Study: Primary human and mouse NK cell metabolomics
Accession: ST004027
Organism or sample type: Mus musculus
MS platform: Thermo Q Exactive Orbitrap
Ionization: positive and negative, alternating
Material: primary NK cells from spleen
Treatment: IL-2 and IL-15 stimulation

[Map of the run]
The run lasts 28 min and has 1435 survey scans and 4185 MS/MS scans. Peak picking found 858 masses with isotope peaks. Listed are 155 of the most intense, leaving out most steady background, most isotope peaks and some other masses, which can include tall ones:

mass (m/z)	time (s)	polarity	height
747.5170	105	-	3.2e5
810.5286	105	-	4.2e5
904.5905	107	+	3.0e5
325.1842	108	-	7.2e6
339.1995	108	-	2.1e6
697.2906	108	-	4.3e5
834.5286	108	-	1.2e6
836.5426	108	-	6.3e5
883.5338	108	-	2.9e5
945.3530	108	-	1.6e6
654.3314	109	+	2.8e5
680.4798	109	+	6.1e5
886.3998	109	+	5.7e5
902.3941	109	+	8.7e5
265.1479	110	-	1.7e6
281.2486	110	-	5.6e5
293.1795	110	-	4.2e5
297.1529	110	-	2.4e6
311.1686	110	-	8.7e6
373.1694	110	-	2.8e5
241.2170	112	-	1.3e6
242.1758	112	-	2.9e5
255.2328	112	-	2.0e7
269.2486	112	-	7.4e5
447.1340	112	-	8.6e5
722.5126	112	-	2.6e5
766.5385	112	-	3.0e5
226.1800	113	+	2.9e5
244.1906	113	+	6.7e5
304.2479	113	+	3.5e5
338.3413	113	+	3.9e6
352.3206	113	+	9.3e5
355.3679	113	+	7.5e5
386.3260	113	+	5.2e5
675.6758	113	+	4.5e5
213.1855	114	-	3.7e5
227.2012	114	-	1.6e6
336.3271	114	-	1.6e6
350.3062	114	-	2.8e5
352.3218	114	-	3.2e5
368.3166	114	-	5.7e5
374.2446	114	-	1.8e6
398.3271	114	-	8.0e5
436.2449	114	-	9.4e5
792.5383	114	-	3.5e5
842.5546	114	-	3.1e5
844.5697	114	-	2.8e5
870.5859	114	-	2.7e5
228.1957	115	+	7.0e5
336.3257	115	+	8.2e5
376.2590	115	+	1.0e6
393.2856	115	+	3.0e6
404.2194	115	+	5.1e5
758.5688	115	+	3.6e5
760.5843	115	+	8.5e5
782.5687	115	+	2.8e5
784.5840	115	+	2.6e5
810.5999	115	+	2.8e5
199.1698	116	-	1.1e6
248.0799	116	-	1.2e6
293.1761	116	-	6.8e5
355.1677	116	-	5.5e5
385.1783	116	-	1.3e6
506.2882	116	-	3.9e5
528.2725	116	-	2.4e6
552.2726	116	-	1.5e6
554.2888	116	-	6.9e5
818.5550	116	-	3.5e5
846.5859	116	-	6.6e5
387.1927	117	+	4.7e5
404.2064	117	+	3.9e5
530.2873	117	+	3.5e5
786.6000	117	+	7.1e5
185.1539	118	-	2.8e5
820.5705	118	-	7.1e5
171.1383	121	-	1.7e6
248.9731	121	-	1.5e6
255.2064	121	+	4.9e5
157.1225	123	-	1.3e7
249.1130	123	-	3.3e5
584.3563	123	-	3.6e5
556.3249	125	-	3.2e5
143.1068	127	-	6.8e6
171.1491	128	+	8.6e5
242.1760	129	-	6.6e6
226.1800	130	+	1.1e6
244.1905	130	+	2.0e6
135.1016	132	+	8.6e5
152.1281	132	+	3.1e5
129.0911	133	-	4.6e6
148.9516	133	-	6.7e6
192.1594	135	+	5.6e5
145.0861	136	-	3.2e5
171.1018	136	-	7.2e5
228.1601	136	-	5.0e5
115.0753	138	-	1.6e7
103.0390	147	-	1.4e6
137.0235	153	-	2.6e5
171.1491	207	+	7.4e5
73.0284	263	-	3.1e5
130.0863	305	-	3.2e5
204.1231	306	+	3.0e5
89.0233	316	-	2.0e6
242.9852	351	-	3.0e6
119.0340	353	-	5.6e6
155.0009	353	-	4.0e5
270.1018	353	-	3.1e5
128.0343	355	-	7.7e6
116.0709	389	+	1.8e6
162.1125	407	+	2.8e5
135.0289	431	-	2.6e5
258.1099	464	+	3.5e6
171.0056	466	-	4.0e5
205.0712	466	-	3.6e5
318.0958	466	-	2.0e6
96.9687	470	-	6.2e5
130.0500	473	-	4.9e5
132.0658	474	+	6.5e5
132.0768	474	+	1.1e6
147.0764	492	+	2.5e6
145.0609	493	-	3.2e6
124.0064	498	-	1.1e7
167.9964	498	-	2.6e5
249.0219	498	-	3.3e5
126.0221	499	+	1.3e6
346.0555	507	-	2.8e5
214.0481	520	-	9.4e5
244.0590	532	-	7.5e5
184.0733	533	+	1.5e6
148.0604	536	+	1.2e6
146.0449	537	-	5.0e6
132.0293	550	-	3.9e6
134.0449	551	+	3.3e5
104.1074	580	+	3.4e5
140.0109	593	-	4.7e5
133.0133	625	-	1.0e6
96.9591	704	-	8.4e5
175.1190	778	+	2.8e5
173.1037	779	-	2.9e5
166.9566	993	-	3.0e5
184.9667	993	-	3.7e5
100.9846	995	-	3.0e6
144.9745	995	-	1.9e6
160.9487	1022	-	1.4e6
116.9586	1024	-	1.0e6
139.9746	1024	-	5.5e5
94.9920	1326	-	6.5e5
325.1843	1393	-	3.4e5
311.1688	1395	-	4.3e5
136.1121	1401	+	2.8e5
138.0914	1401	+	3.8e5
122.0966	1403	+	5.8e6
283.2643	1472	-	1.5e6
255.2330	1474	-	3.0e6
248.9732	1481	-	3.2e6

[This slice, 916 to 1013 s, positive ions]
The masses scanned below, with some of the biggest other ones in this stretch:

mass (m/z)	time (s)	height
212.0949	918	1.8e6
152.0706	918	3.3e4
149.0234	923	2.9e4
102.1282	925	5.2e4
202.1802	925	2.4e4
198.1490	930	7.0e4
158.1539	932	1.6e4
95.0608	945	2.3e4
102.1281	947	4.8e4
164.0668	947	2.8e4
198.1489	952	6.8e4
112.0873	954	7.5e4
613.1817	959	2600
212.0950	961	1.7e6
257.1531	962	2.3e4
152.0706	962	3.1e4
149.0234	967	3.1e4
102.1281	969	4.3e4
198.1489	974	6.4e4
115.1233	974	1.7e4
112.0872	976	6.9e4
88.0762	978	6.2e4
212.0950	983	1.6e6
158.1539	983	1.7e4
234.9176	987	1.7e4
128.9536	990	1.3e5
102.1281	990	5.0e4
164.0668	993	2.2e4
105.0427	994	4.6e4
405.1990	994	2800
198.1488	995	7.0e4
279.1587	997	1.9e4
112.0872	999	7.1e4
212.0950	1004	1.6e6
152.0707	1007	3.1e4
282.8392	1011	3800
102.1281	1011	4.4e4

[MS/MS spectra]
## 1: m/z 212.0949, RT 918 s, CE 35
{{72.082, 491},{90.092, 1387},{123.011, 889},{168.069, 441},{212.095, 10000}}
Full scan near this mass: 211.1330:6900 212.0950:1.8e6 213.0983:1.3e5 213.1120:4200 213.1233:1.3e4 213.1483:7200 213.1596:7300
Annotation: Ion formula C7H18NO4S+; adduct and structure open.
Annotated peaks: m/z 72.082 C4H10N+; m/z 90.092 C4H12NO+; m/z 123.011 C3H7O3S+ (loss of C4H11NO); m/z 168.069 C5H14NO3S+ (loss of C2H4O); m/z 212.095 C7H18NO4S+ (precursor)

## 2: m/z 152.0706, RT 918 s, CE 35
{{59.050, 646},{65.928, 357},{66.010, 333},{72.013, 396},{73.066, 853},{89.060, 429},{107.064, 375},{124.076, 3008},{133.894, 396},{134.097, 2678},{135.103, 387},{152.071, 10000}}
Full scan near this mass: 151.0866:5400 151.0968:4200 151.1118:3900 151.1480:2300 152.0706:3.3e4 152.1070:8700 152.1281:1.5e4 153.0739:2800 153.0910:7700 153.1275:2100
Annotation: Ion formula C8H10NO2+; adduct and structure open.

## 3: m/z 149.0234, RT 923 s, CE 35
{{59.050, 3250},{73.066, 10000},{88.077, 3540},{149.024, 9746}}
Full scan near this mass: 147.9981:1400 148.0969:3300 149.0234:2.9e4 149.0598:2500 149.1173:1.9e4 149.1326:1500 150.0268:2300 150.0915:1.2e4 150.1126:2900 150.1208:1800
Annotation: Ion formula C8H5O3+; adduct and structure open. This scan alone may not settle the call. Much of the strong signal is not assigned to this ion.

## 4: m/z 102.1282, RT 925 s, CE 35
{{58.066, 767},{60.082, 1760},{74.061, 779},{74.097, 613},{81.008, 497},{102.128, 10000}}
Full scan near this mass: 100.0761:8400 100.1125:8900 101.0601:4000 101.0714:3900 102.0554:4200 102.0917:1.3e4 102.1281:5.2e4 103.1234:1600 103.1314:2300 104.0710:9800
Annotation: Ion formula C6H16N+; adduct and structure open.
Annotated peaks: m/z 58.066 C3H8N+ (loss of C3H8); m/z 60.082 C3H10N+ (loss of C3H6); m/z 74.097 C4H12N+ (loss of C2H4); m/z 102.128 C6H16N+ (precursor)

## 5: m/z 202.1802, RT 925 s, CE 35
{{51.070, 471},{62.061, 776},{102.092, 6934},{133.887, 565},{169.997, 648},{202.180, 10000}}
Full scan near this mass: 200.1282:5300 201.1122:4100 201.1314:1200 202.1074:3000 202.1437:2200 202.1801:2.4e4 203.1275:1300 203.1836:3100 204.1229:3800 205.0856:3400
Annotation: Ion formula C11H24NO2+; adduct and structure open.
Annotated peaks: m/z 62.061 C2H8NO+; m/z 102.092 C5H12NO+; m/z 202.180 C11H24NO2+ (precursor)

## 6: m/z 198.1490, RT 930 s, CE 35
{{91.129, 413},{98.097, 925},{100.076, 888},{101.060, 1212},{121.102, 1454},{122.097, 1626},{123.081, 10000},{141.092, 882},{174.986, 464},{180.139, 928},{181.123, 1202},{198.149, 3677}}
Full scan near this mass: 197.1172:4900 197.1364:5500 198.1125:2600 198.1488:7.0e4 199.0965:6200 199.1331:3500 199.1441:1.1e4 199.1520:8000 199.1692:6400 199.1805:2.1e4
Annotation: Ion formula C11H20NO2+; adduct and structure open.
Annotated peaks: m/z 98.097 C6H12N+; m/z 100.076 C5H10NO+ (loss of C6H10O); m/z 101.060 C5H9O2+ (loss of C6H11N); m/z 121.102 C9H13+ (loss of C2H7NO2); m/z 122.097 C8H12N+ (loss of C3H8O2); m/z 123.081 C8H11O+ (loss of C3H9NO); m/z 141.092 C8H13O2+ (loss of C3H7N); m/z 180.139 C11H18NO+ (loss of H2O); m/z 181.123 C11H17O2+ (loss of NH3); m/z 198.149 C11H20NO2+ (precursor)

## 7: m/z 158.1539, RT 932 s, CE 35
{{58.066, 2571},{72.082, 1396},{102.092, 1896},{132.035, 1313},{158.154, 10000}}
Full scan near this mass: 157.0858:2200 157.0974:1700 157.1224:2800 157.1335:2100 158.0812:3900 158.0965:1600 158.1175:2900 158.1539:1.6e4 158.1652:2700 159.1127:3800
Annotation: Ion formula C9H20NO+; adduct and structure open.
Annotated peaks: m/z 58.066 C3H8N+; m/z 72.082 C4H10N+ (loss of C5H10O); m/z 102.092 C5H12NO+ (loss of C4H8); m/z 158.154 C9H20NO+ (precursor)
Chance of each structure for C9H19NO [M+H]+: 2,2,6,6-Tetramethyl-4-piperidinol, CC1(C)CC(O)CC(C)(C)N1, p=0.09; CC1C(O)CCC(C)(C)N1C (in silico), p=0.03; not listed, p=0.88

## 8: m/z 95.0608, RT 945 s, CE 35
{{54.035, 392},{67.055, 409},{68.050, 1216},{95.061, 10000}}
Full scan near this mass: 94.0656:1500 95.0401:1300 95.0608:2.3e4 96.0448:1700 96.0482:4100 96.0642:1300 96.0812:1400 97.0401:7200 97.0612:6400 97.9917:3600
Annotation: Ion formula C5H7N2+; adduct and structure open.
Annotated peaks: m/z 54.035 C3H4N+ (loss of C2H3N); m/z 68.050 C4H6N+ (loss of HCN); m/z 95.061 C5H7N2+ (precursor)

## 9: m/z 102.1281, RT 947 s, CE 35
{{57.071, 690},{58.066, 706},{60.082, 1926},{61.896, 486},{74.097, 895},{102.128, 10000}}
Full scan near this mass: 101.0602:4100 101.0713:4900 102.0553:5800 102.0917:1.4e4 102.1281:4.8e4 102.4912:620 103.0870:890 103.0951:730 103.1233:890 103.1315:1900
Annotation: Ion formula C6H16N+; adduct and structure open.
Annotated peaks: m/z 57.071 C4H9+ (loss of C2H7N); m/z 58.066 C3H8N+ (loss of C3H8); m/z 60.082 C3H10N+ (loss of C3H6); m/z 74.097 C4H12N+ (loss of C2H4); m/z 102.128 C6H16N+ (precursor)

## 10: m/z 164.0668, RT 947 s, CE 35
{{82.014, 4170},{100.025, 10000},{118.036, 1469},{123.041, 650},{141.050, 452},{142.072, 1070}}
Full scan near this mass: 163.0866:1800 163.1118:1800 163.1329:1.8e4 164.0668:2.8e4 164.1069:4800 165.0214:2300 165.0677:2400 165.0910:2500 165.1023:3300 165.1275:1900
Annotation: Likely magnesium adduct ion: MgC6H10N3O+.

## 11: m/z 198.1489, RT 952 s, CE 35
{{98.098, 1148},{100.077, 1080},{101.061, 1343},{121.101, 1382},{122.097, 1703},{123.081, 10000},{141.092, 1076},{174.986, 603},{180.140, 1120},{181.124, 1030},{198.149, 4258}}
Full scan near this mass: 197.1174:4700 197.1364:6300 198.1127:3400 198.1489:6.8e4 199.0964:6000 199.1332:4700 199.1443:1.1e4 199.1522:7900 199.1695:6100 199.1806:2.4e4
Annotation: Ion formula C11H20NO2+; adduct and structure open.
Annotated peaks: m/z 98.098 C6H12N+; m/z 100.077 C5H10NO+ (loss of C6H10O); m/z 101.061 C5H9O2+ (loss of C6H11N); m/z 121.101 C9H13+ (loss of C2H7NO2); m/z 122.097 C8H12N+ (loss of C3H8O2); m/z 123.081 C8H11O+ (loss of C3H9NO); m/z 141.092 C8H13O2+ (loss of C3H7N); m/z 180.140 C11H18NO+ (loss of H2O); m/z 181.124 C11H17O2+ (loss of NH3); m/z 198.149 C11H20NO2+ (precursor)

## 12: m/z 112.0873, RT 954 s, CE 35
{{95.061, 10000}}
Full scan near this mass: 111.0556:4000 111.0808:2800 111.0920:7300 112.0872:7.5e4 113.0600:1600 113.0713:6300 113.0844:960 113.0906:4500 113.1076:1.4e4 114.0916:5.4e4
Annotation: [M+H]+ of C5H9N3: Histamine, NCCc1c[nH]cn1, or an isomer much like it. Likely class: Organonitrogen compounds.
Annotated peaks: m/z 95.061 C5H7N2+ (loss of NH3)
Chance of each structure for C5H9N3 [M+H]+: Histamine, NCCc1c[nH]cn1, p=0.48; not listed, p=0.52

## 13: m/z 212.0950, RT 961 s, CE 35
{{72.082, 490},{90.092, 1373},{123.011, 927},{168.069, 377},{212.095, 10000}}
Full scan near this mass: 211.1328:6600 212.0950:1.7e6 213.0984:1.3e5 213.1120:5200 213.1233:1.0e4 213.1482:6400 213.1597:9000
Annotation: Ion formula C7H18NO4S+; adduct and structure open. Likely class: Organic sulfonic acids and derivatives.
Annotated peaks: m/z 72.082 C4H10N+; m/z 90.092 C4H12NO+; m/z 123.011 C3H7O3S+ (loss of C4H11NO); m/z 168.069 C5H14NO3S+ (loss of C2H4O); m/z 212.095 C7H18NO4S+ (precursor)

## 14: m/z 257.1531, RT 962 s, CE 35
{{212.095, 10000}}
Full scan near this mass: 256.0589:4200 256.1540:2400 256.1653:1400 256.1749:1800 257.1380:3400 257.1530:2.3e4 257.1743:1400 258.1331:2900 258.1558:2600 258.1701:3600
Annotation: Ion formula probably C12H21N2O4+. This ion alone may not settle the call. Much of the strong signal is not assigned to this ion.

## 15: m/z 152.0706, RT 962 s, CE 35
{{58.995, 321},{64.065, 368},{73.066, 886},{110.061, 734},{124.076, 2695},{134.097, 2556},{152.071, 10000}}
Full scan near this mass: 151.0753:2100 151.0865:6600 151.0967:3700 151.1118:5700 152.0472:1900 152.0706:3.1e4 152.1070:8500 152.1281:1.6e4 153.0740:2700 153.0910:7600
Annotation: Ion formula C8H10NO2+; adduct and structure open.

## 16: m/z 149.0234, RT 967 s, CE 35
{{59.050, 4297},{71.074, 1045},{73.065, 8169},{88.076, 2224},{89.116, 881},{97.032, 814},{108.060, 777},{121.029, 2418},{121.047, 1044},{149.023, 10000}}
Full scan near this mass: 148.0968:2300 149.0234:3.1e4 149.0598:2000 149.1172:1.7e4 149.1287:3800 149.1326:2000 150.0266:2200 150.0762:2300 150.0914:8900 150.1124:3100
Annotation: Ion formula C8H5O3+; adduct and structure open. This scan alone may not settle the call. Much of the strong signal is not assigned to this ion.

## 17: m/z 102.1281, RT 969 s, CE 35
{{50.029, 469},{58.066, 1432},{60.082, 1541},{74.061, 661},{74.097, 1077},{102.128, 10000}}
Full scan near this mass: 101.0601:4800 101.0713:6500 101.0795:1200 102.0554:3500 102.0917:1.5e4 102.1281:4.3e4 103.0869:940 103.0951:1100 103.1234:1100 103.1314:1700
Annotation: Ion formula C6H16N+; adduct and structure open.
Annotated peaks: m/z 58.066 C3H8N+ (loss of C3H8); m/z 60.082 C3H10N+ (loss of C3H6); m/z 74.097 C4H12N+ (loss of C2H4); m/z 102.128 C6H16N+ (precursor)

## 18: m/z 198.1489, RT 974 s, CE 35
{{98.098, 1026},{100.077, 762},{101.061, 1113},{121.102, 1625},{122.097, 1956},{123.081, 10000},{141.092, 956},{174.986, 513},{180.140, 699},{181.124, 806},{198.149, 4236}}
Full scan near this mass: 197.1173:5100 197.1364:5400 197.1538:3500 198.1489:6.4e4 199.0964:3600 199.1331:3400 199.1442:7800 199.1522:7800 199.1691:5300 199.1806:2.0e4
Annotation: Ion formula C11H20NO2+; adduct and structure open.
Annotated peaks: m/z 98.098 C6H12N+; m/z 100.077 C5H10NO+ (loss of C6H10O); m/z 101.061 C5H9O2+ (loss of C6H11N); m/z 121.102 C9H13+ (loss of C2H7NO2); m/z 122.097 C8H12N+ (loss of C3H8O2); m/z 123.081 C8H11O+ (loss of C3H9NO); m/z 141.092 C8H13O2+ (loss of C3H7N); m/z 180.140 C11H18NO+ (loss of H2O); m/z 181.124 C11H17O2+ (loss of NH3); m/z 198.149 C11H20NO2+ (precursor)

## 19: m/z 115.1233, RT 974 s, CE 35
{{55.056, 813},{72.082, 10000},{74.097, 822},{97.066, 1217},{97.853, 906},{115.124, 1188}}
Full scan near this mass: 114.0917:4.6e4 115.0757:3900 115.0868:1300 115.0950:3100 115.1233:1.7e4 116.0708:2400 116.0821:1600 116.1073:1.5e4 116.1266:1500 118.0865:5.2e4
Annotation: Ion formula C6H15N2+; adduct and structure open.
Annotated peaks: m/z 55.056 C4H7+ (loss of C2H8N2); m/z 72.082 C4H10N+ (loss of C2H5N); m/z 74.097 C4H12N+ (loss of C2H3N); m/z 115.124 C6H15N2+ (precursor)

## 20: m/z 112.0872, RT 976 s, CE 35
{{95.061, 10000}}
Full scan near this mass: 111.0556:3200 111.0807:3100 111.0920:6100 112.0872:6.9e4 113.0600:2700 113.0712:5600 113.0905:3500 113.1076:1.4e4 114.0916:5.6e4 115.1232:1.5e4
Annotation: [M+H]+ of C5H9N3: Histamine, NCCc1c[nH]cn1, or an isomer much like it. Likely class: Organonitrogen compounds.
Annotated peaks: m/z 95.061 C5H7N2+ (loss of NH3)
Chance of each structure for C5H9N3 [M+H]+: Histamine, NCCc1c[nH]cn1, p=0.48; not listed, p=0.52

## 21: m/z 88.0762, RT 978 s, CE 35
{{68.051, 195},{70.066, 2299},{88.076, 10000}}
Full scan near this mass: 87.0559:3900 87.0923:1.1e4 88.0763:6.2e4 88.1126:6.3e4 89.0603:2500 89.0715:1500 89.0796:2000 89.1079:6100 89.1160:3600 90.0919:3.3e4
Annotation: C4H10NO+; most likely C4H9NO as [M+H]+. No structure assigned.
Annotated peaks: m/z 70.066 C4H8N+ (loss of H2O); m/z 88.076 C4H10NO+ (precursor)
Chance of each structure: 2-(1-Aziridinyl)ethanol, OCCN1CC1 as [M+H]+, p=0.09; Morpholine, C1COCCN1 as [M+H]+, p=0.06; Diethanolamine, OCCNCCO as [M+H-H2O]+, p=0.05; pyrrolidin-3-ol, OC1CCNC1 as [M+H]+, p=0.04; not listed, p=0.76

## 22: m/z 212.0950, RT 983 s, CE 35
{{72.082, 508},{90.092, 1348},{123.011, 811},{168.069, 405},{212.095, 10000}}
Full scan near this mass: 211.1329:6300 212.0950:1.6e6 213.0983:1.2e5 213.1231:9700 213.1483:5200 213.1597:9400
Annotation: Ion formula C7H18NO4S+; adduct and structure open. Likely class: Organic sulfonic acids and derivatives.
Annotated peaks: m/z 72.082 C4H10N+; m/z 90.092 C4H12NO+; m/z 123.011 C3H7O3S+ (loss of C4H11NO); m/z 168.069 C5H14NO3S+ (loss of C2H4O); m/z 212.095 C7H18NO4S+ (precursor)

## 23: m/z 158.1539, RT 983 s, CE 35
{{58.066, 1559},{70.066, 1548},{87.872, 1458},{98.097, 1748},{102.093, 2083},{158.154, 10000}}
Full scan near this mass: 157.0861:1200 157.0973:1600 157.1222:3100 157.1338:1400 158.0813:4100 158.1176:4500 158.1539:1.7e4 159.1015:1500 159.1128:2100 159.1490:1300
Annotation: Ion formula C9H20NO+; adduct and structure open.
Annotated peaks: m/z 58.066 C3H8N+; m/z 70.066 C4H8N+ (loss of C5H12O); m/z 98.097 C6H12N+ (loss of C3H8O); m/z 102.093 C5H12NO+ (loss of C4H8); m/z 158.154 C9H20NO+ (precursor)
Chance of each structure for C9H19NO [M+H]+: 1-(1,2-dimethylpyrrolidin-2-yl)propan-2-ol, CC(O)CC1(C)CCCN1C, p=0.14; 1-(2,5-dimethylpyrrolidin-1-yl)propan-2-ol, CC(O)CN1C(C)CCC1C, p=0.05; not listed, p=0.81

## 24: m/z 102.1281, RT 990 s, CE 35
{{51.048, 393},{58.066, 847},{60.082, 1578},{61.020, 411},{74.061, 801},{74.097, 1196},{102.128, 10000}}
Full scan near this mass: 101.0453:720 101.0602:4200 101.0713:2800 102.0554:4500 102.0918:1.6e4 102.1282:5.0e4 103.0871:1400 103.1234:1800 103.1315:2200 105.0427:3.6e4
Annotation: Ion formula C6H16N+; adduct and structure open.
Annotated peaks: m/z 58.066 C3H8N+ (loss of C3H8); m/z 60.082 C3H10N+ (loss of C3H6); m/z 74.097 C4H12N+ (loss of C2H4); m/z 102.128 C6H16N+ (precursor)

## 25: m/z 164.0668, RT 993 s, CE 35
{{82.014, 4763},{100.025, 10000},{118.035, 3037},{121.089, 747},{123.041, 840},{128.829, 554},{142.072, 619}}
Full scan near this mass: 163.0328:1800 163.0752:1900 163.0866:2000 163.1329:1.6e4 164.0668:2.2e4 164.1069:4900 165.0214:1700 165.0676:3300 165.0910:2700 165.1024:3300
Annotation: Likely magnesium adduct ion: MgC6H10N3O+.

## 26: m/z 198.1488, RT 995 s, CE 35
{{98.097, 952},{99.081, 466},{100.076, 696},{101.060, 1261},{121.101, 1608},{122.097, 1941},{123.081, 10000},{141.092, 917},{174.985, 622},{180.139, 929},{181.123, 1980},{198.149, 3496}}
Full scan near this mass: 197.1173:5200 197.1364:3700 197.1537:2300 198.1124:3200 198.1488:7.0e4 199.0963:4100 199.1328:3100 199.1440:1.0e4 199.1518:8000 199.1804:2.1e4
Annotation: Ion formula C11H20NO2+; adduct and structure open.
Annotated peaks: m/z 98.097 C6H12N+; m/z 99.081 C6H11O+ (loss of C5H9NO); m/z 100.076 C5H10NO+ (loss of C6H10O); m/z 101.060 C5H9O2+ (loss of C6H11N); m/z 121.101 C9H13+ (loss of C2H7NO2); m/z 122.097 C8H12N+ (loss of C3H8O2); m/z 123.081 C8H11O+ (loss of C3H9NO); m/z 141.092 C8H13O2+ (loss of C3H7N); m/z 180.139 C11H18NO+ (loss of H2O); m/z 181.123 C11H17O2+ (loss of NH3); m/z 198.149 C11H20NO2+ (precursor)

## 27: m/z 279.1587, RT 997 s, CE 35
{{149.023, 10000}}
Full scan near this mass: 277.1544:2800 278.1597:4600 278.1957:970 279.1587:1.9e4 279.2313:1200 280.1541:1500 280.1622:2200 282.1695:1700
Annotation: Ion formula C16H23O4+; adduct and structure open.
Annotated peaks: m/z 149.023 C8H5O3+

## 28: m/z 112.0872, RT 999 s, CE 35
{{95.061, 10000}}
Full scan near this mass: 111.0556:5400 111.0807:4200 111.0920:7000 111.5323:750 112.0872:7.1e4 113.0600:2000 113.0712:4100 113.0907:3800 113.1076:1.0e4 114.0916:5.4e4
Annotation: Ion formula probably C5H10N3+. This ion alone may not settle the call.
Annotated peaks: m/z 95.061 C5H7N2+ (loss of NH3)

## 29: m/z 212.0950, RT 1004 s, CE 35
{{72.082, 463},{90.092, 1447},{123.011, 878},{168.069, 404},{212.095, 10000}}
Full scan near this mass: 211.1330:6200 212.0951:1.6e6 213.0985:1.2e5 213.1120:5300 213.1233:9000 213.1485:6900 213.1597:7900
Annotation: Ion formula C7H18NO4S+; adduct and structure open. Likely class: Organic sulfonic acids and derivatives.
Annotated peaks: m/z 72.082 C4H10N+; m/z 90.092 C4H12NO+; m/z 123.011 C3H7O3S+ (loss of C4H11NO); m/z 168.069 C5H14NO3S+ (loss of C2H4O); m/z 212.095 C7H18NO4S+ (precursor)

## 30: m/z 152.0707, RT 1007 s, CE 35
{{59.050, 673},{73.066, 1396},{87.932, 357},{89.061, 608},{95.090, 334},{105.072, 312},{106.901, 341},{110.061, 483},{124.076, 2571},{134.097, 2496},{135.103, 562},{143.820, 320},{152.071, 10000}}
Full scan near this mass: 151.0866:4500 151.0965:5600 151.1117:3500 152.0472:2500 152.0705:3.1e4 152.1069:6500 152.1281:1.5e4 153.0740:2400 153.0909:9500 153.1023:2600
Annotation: Ion formula C8H10NO2+; adduct and structure open.

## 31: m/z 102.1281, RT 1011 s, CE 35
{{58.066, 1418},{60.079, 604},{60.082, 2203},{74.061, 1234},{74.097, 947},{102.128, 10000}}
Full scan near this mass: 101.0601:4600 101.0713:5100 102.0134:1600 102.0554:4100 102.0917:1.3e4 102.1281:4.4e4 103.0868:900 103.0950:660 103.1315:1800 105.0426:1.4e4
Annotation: Ion formula probably C6H16N+. Likely class: Organonitrogen compounds.
Annotated peaks: m/z 58.066 C3H8N+ (loss of C3H8); m/z 60.082 C3H10N+ (loss of C3H6); m/z 74.097 C4H12N+ (loss of C2H4); m/z 102.128 C6H16N+ (precursor)

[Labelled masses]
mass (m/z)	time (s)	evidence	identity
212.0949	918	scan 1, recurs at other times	C7H18NO4S+ (perhaps background, or a peak's tail)
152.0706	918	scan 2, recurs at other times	probably C8H10NO2+ (perhaps background, or a peak's tail)
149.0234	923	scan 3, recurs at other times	probably C8H5O3+ (the spectrum may be mixed) (perhaps background, or a peak's tail)
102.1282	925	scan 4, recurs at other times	C6H16N+ (perhaps background, or a peak's tail)
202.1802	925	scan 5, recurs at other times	C11H24NO2+ (perhaps background, or a peak's tail)
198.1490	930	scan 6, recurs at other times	C11H20NO2+ (perhaps background, or a peak's tail)
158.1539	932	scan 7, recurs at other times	C9H20NO+ (perhaps background, or a peak's tail)
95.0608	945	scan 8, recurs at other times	C5H7N2+ (perhaps background, or a peak's tail)
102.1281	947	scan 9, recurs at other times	C6H16N+ (perhaps background, or a peak's tail)
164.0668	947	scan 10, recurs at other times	probably a magnesium adduct ion (perhaps background, or a peak's tail)
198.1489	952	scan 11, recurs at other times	C11H20NO2+ (perhaps background, or a peak's tail)
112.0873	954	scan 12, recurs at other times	Histamine or an isomer, C5H9N3 [M+H]+ (perhaps background, or a peak's tail)
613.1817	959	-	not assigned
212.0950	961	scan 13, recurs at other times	C7H18NO4S+ (perhaps background, or a peak's tail)
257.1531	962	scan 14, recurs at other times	tentatively C12H21N2O4+ (the spectrum may be mixed) (perhaps background, or a peak's tail)
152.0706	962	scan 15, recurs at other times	probably C8H10NO2+ (perhaps background, or a peak's tail)
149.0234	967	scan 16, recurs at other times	probably C8H5O3+ (the spectrum may be mixed) (perhaps background, or a peak's tail)
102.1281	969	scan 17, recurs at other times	C6H16N+ (perhaps background, or a peak's tail)
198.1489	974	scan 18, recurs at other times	C11H20NO2+ (perhaps background, or a peak's tail)
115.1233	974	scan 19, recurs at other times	C6H15N2+ (perhaps background, or a peak's tail)
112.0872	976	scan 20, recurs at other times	Histamine or an isomer, C5H9N3 [M+H]+ (perhaps background, or a peak's tail)
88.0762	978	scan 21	probably C4H9NO [M+H]+
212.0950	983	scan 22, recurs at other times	C7H18NO4S+ (perhaps background, or a peak's tail)
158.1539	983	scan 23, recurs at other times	C9H20NO+ (perhaps background, or a peak's tail)
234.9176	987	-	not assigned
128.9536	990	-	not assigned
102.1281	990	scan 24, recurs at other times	C6H16N+ (perhaps background, or a peak's tail)
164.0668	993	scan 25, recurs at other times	probably a magnesium adduct ion (perhaps background, or a peak's tail)
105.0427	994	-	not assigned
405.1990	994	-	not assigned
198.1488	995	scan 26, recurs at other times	C11H20NO2+ (perhaps background, or a peak's tail)
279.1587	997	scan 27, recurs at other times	C16H23O4+ (perhaps background, or a peak's tail)
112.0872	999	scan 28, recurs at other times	tentatively C5H10N3+ (perhaps background, or a peak's tail)
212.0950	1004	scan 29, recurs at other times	C7H18NO4S+ (perhaps background, or a peak's tail)
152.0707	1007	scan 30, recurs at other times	probably C8H10NO2+ (perhaps background, or a peak's tail)
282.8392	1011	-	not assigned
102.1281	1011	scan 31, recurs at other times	tentatively C6H16N+ (perhaps background, or a peak's tail)